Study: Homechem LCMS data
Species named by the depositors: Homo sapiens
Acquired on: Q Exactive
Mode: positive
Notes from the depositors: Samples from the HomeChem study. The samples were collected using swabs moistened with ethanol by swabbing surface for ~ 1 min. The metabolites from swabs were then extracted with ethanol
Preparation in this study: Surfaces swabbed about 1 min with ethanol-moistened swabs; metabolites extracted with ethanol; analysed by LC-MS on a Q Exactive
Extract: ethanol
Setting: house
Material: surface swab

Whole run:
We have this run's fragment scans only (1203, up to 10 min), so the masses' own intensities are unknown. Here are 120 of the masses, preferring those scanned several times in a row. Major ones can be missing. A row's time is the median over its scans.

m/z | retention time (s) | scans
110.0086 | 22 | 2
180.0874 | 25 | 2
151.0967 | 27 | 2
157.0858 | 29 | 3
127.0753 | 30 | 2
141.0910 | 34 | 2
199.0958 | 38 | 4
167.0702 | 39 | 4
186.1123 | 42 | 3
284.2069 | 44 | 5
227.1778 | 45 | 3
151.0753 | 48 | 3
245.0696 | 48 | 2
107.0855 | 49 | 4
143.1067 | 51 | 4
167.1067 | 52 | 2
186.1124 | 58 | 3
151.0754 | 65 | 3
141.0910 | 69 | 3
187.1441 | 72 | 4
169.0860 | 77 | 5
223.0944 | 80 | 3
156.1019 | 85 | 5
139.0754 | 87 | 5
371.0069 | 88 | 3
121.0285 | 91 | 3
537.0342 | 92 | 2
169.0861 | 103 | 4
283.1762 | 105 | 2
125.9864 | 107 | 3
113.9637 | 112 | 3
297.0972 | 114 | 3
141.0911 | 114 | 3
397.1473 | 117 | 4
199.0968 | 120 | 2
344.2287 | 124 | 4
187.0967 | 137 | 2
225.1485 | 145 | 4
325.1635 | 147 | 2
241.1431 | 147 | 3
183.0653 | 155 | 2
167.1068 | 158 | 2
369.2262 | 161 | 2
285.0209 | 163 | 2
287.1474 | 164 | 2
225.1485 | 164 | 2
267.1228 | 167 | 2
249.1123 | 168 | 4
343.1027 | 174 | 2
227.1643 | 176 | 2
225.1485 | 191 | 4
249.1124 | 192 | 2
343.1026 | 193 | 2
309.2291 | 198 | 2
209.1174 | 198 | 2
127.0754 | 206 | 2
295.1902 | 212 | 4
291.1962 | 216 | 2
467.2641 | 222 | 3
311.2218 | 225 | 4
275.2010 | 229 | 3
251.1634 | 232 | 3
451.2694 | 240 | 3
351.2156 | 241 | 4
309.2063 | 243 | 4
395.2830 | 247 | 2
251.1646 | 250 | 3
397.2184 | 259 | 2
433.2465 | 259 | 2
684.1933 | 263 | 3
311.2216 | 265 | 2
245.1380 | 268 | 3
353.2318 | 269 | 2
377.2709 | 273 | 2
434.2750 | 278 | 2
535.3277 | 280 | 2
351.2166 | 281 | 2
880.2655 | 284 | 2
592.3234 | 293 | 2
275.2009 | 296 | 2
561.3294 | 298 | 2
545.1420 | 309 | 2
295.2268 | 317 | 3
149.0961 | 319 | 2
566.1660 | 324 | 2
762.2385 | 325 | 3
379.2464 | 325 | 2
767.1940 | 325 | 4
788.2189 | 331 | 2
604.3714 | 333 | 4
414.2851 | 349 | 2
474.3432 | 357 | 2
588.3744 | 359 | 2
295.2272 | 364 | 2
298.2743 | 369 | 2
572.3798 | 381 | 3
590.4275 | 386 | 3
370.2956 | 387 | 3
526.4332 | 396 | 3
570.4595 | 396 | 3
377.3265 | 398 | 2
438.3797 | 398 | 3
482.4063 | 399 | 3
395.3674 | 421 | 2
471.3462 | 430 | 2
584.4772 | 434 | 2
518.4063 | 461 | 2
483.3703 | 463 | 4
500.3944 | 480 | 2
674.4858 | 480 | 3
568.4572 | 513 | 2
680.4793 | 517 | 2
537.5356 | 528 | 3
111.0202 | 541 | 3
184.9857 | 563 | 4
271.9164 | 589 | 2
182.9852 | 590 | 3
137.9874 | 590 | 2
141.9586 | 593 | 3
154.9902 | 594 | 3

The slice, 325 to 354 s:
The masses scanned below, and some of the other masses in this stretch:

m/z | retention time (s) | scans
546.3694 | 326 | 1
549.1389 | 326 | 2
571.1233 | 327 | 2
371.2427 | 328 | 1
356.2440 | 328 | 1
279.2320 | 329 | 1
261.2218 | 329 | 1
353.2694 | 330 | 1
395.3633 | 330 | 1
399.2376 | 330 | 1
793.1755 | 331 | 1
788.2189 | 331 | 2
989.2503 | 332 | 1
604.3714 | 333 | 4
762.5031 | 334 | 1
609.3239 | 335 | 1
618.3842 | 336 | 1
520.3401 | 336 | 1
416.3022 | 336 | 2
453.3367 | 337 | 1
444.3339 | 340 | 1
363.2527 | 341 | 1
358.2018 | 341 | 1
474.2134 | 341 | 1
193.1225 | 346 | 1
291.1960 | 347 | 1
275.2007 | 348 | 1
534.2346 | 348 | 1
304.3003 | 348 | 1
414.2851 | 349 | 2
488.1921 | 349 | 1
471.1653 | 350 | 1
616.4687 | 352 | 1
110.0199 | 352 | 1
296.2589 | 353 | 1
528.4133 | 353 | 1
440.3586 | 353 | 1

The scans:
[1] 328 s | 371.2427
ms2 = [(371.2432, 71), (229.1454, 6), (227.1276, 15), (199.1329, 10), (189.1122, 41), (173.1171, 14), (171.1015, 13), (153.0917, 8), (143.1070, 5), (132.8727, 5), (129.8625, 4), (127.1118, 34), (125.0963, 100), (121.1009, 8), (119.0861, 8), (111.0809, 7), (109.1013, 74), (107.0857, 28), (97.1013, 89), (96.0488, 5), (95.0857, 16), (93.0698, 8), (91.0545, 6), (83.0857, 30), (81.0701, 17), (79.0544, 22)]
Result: Likely formula C20H34O6 ([M+H]+, ion C20H35O6+). (p = 0.79).
Peak formulas, by exact mass:
  79.0544 C6H7+
  81.0701 C6H9+
  83.0857 C6H11+
  91.0545 C7H7+
  93.0698 C7H9+
  95.0857 C7H11+
  97.1013 C7H13+
  107.0857 C8H11+
  109.1013 C8H13+
  111.0809 C7H11O+
  119.0861 C9H11+
  121.1009 C9H13+
  125.0963 C8H13O+
  127.1118 C8H15O+
  143.1070 C8H15O2+
  153.0917 C9H13O2+
  171.1015 C9H15O3+
  173.1171 C9H17O3+
  189.1122 C9H17O4+
  199.1329 C11H19O3+
  227.1276 C12H19O4+
  371.2432 C20H35O6+ precursor

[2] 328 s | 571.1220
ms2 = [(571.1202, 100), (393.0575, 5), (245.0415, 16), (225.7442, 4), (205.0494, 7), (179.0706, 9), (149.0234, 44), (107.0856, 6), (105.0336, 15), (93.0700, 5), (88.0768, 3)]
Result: Fragments with one fitting formula: 107.0856 C8H11+, 93.0700 C7H9+. Formula candidates: C24H28O14P+, score 0.38; C29H24NaO11+, score 0.32; C26H28KO12+, score 0.13. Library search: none.

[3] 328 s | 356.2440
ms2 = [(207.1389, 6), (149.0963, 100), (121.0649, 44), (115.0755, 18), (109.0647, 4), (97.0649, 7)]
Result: Likely formula C19H30O5 ([M+NH4]+, ion C19H34NO5+). (p = 0.92).
Peak formulas, by exact mass:
  97.0649 C6H9O+
  109.0647 C7H9O+
  115.0755 C6H11O2+
  121.0649 C8H9O+
  149.0963 C10H13O+
  207.1389 C13H19O2+

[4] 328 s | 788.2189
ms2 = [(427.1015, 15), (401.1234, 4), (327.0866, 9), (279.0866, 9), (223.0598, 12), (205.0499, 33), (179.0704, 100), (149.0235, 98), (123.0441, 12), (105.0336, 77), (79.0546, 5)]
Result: Likely formula C40H34O16 ([M+NH4]+, ion C40H38NO16+). (p = 0.94).
Peak formulas, by exact mass:
  79.0546 C6H7+
  105.0336 C7H5O+
  123.0441 C7H7O2+
  149.0235 C8H5O3+
  179.0704 C10H11O3+
  205.0499 C11H9O4+
  223.0598 C11H11O5+
  279.0866 C14H15O6+
  327.0866 C18H15O6+
  401.1234 C21H21O8+
  427.1015 C22H19O9+

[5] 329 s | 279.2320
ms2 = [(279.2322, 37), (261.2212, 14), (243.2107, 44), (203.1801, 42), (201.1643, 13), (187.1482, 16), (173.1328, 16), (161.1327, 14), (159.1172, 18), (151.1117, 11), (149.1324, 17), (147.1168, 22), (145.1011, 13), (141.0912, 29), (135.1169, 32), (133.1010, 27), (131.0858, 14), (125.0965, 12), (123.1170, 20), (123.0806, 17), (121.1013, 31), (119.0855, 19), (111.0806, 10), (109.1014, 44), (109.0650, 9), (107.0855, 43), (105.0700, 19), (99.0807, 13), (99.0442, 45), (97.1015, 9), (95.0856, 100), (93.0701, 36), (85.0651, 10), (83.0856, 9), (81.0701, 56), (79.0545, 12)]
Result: Probably FA 18:3, C18H30O2, as [M+H]+. (p = 0.79).
Peak formulas, by exact mass:
  79.0545 C6H7+
  81.0701 C6H9+
  83.0856 C6H11+
  85.0651 C5H9O+
  93.0701 C7H9+
  95.0856 C7H11+
  97.1015 C7H13+
  99.0442 C5H7O2+
  99.0807 C6H11O+
  105.0700 C8H9+
  107.0855 C8H11+
  109.0650 C7H9O+
  109.1014 C8H13+
  111.0806 C7H11O+
  119.0855 C9H11+
  121.1013 C9H13+
  123.0806 C8H11O+
  123.1170 C9H15+
  125.0965 C8H13O+
  131.0858 C10H11+
  133.1010 C10H13+
  135.1169 C10H15+
  141.0912 C8H13O2+
  145.1011 C11H13+
  147.1168 C11H15+
  149.1324 C11H17+
  151.1117 C10H15O+
  161.1327 C12H17+
  201.1643 C15H21+
  203.1801 C15H23+
  243.2107 C18H27+
  261.2212 C18H29O+
  279.2322 C18H31O2+ precursor

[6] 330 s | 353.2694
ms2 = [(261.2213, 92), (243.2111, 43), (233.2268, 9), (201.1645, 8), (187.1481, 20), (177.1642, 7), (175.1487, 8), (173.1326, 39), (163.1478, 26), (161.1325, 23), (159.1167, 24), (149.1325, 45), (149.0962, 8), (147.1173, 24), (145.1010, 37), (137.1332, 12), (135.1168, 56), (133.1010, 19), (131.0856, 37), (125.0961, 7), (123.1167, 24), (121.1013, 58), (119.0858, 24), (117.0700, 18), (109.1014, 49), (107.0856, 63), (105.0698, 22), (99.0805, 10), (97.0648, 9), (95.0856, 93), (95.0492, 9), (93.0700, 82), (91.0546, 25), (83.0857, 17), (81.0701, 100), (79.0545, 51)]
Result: Tentatively the lipid MG 18:3 (C21H36O4, [M+H]+). (p = 0.57).
Peak formulas, by exact mass:
  79.0545 C6H7+
  81.0701 C6H9+
  83.0857 C6H11+
  91.0546 C7H7+
  93.0700 C7H9+
  95.0492 C6H7O+
  95.0856 C7H11+
  97.0648 C6H9O+
  99.0805 C6H11O+
  105.0698 C8H9+
  107.0856 C8H11+
  109.1014 C8H13+
  117.0700 C9H9+
  119.0858 C9H11+
  121.1013 C9H13+
  123.1167 C9H15+
  125.0961 C8H13O+
  131.0856 C10H11+
  133.1010 C10H13+
  135.1168 C10H15+
  137.1332 C10H17+
  145.1010 C11H13+
  147.1173 C11H15+
  149.0962 C10H13O+
  149.1325 C11H17+
  159.1167 C12H15+
  161.1325 C12H17+
  163.1478 C12H19+
  173.1326 C13H17+
  175.1487 C13H19+
  177.1642 C13H21+
  187.1481 C14H19+
  233.2268 C17H29+
  243.2111 C18H27+
  261.2213 C18H29O+

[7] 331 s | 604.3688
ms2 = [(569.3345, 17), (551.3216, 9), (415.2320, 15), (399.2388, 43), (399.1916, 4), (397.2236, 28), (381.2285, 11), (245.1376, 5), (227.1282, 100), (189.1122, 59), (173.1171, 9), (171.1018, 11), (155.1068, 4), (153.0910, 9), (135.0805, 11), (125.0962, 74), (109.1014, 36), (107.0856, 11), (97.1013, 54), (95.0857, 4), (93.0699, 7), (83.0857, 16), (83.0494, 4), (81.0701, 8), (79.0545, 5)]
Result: Tentative composition C30H54NO11+.
Peak formulas, by exact mass:
  79.0545 C6H7+
  81.0701 C6H9+
  83.0494 C5H7O+
  83.0857 C6H11+
  93.0699 C7H9+
  95.0857 C7H11+
  97.1013 C7H13+
  107.0856 C8H11+
  109.1014 C8H13+
  125.0962 C8H13O+
  135.0805 C9H11O+
  153.0910 C9H13O2+
  155.1068 C9H15O2+
  171.1018 C9H15O3+
  173.1171 C9H17O3+
  189.1122 C9H17O4+
  227.1282 C12H19O4+
  245.1376 C12H21O5+
  381.2285 C21H33O6+
  397.2236 C21H33O7+
  399.2388 C21H35O7+
  415.2320 C21H35O8+
  551.3216 C30H47O9+
  569.3345 C30H49O10+

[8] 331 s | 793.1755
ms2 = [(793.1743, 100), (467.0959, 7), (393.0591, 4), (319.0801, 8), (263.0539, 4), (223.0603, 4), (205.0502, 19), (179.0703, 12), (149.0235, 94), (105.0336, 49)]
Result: Comes out with scan 4, and the two masses fit one molecule, C40H34O16, as [M+NH4]+ there and [M+Na]+ here. So this ion is probably C40H34NaO16+.
Peak formulas, by exact mass:
  105.0336 C7H5O+
  149.0235 C8H5O3+
  179.0703 C10H11O3+
  205.0502 C11H9O4+
  223.0603 C11H11O5+
  793.1743 C40H34NaO16+ precursor

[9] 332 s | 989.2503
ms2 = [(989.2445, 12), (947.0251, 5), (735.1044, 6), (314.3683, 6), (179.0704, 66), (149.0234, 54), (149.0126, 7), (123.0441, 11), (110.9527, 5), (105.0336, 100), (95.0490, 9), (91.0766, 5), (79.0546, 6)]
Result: Fragments with one fitting formula: 123.0441 C7H7O2+, 95.0490 C6H7O+, 79.0546 C6H7+. No formula scored well. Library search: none.

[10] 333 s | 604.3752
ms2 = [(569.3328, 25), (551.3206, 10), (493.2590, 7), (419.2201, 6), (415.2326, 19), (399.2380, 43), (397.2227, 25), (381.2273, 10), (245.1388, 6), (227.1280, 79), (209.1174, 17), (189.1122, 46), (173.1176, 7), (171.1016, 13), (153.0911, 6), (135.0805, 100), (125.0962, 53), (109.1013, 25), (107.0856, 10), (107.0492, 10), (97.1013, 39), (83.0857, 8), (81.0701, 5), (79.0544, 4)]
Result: Fragments with one fitting formula: 173.1176 C9H17O3+, 171.1016 C9H15O3+, 135.0805 C9H11O+, 125.0962 C8H13O+, 109.1013 C8H13+, 107.0856 C8H11+, 107.0492 C7H7O+, 97.1013 C7H13+, 83.0857 C6H11+. No formula scored well. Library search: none.

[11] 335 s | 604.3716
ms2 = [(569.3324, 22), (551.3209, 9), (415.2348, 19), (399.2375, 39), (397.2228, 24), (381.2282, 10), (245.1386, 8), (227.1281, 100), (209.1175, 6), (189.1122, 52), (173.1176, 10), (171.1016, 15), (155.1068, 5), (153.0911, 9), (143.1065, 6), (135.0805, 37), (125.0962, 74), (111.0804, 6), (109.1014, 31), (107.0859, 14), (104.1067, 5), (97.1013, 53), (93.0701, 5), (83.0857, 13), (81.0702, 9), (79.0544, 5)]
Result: Tentative composition C30H54NO11+.
Peak formulas, by exact mass:
  79.0544 C6H7+
  81.0702 C6H9+
  83.0857 C6H11+
  93.0701 C7H9+
  97.1013 C7H13+
  107.0859 C8H11+
  109.1014 C8H13+
  111.0804 C7H11O+
  125.0962 C8H13O+
  135.0805 C9H11O+
  143.1065 C8H15O2+
  153.0911 C9H13O2+
  155.1068 C9H15O2+
  171.1016 C9H15O3+
  173.1176 C9H17O3+
  189.1122 C9H17O4+
  209.1175 C12H17O3+
  227.1281 C12H19O4+
  245.1386 C12H21O5+
  381.2282 C21H33O6+
  397.2228 C21H33O7+
  399.2375 C21H35O7+
  551.3209 C30H47O9+
  569.3324 C30H49O10+

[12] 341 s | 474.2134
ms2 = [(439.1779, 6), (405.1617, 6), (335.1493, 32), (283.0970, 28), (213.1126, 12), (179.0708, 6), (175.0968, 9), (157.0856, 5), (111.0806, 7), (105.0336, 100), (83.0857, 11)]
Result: Formula candidates: C25H32NO8+, score 0.74. Assuming C25H32NO8+: fragment formulas: 335.1493 C18H23O6+, 283.0970 C17H15O4+, 213.1126 C11H17O4+, 179.0708 C10H11O3+, 175.0968 C8H15O4+, 157.0856 C8H13O3+, 111.0806 C7H11O+, 105.0336 C7H5O+, 83.0857 C6H11+. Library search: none.

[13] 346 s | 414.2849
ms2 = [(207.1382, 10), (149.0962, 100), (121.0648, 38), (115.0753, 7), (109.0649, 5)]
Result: Tentative composition C22H40NO6+. This ion alone may not settle the call. (p = 0.77).
Peak formulas, by exact mass:
  109.0649 C7H9O+
  115.0753 C6H11O2+
  121.0648 C8H9O+
  149.0962 C10H13O+
  207.1382 C13H19O2+

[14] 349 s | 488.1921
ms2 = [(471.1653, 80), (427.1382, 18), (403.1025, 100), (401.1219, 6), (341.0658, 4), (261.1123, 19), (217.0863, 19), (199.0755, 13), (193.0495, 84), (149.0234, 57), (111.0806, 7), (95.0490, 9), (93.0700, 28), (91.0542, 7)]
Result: Likely formula C25H26O9 ([M+NH4]+, ion C25H30NO9+). (p = 0.80).
Peak formulas, by exact mass:
  91.0542 C7H7+
  93.0700 C7H9+
  95.0490 C6H7O+
  111.0806 C7H11O+
  149.0234 C8H5O3+
  193.0495 C10H9O4+
  199.0755 C13H11O2+
  217.0863 C13H13O3+
  261.1123 C15H17O4+
  341.0658 C18H13O7+
  401.1219 C21H21O8+
  403.1025 C20H19O9+
  427.1382 C23H23O8+
  471.1653 C25H27O9+
Possible structures for C25H26O9 [M+NH4]+ (probability):
  O=C1OCCCCCOC(=O)c2ccc(cc2)C(=O)OCCOCCOC(=O)c2ccc1cc2 (in silico): 14%
  none of these: 86%

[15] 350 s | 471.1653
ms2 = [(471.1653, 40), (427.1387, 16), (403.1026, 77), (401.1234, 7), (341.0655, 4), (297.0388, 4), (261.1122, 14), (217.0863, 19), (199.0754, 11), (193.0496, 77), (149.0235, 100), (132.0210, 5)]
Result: Appears at about the same time as scan 14, and together they fit one molecule, C25H26O9, as [M+NH4]+ there and [M+H]+ here. The ion is then C25H27O9+.
Peak formulas, by exact mass:
  149.0235 C8H5O3+
  193.0496 C10H9O4+
  199.0754 C13H11O2+
  217.0863 C13H13O3+
  261.1122 C15H17O4+
  297.0388 C16H9O6+
  341.0655 C18H13O7+
  401.1234 C21H21O8+
  403.1026 C20H19O9+
  427.1387 C23H23O8+
  471.1653 C25H27O9+ precursor

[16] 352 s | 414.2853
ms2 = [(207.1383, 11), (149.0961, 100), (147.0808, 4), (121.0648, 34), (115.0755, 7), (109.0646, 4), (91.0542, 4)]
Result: Tentative composition C22H40NO6+. A better scan would help confirm this. (p = 0.57).
Peak formulas, by exact mass:
  91.0542 C7H7+
  109.0646 C7H9O+
  115.0755 C6H11O2+
  121.0648 C8H9O+
  147.0808 C10H11O+
  149.0961 C10H13O+
  207.1383 C13H19O2+
Possible structures for C22H36O6 [M+NH4]+ (probability):
  CC(C)(C)CC(C)(C)c1ccc(OCCOCCOCCOCC(=O)O)cc1 (in silico): 6%
  2-[2-[2-[2-(4-octylphenoxy)ethoxy]ethoxy]ethoxy]acetic acid, CCCCCCCCc1ccc(OCCOCCOCCOCC(=O)O)cc1: 5%
  CCCCCC(C)(C)c1ccc(OCCOCCOCCOCC(=O)O)cc1: 3%
  none of these: 86%

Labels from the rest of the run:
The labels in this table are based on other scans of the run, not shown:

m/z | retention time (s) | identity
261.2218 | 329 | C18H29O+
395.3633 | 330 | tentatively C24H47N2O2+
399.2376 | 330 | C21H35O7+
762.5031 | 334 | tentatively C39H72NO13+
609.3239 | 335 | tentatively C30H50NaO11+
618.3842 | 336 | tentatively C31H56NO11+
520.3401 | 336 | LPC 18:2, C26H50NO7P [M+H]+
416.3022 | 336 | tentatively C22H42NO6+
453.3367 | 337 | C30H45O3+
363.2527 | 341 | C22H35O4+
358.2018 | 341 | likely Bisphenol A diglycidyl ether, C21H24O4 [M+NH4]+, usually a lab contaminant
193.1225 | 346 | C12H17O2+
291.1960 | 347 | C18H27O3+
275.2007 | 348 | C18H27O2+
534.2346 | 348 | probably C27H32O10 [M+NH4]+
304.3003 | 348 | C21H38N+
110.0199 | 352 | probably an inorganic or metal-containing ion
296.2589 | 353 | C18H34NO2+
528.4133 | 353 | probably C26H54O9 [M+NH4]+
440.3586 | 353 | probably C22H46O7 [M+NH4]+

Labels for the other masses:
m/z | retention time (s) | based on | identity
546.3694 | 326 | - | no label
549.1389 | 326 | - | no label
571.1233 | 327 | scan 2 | no label
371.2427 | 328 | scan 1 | probably C20H34O6 [M+H]+
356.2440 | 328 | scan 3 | probably C19H30O5 [M+NH4]+
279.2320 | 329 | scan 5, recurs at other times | likely FA 18:3, C18H30O2 [M+H]+ (perhaps background, or a peak's tail)
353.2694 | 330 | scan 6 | tentatively MG 18:3, C21H36O4 [M+H]+
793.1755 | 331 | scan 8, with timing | probably [M+Na]+ of the molecule that gives 788.2189 (C40H34O16)
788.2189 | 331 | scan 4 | probably C40H34O16 [M+NH4]+
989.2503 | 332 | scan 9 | no label
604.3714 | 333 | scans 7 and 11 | tentatively C30H54NO11+
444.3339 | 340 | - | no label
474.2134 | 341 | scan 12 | no label
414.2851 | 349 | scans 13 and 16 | tentatively C22H40NO6+
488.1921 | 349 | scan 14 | probably C25H26O9 [M+NH4]+
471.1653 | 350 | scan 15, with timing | probably [M+H]+ of the molecule that gives 488.1921 (C25H26O9)
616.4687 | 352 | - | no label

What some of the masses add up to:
- At 331 s, 2 masses probably come from one molecule, C40H34O16: 788.2189 [M+NH4]+ and 793.1755 [M+Na]+.
- At 349 s, 2 masses probably come from one molecule, C25H26O9: 488.1921 [M+NH4]+ and 471.1653 [M+H]+.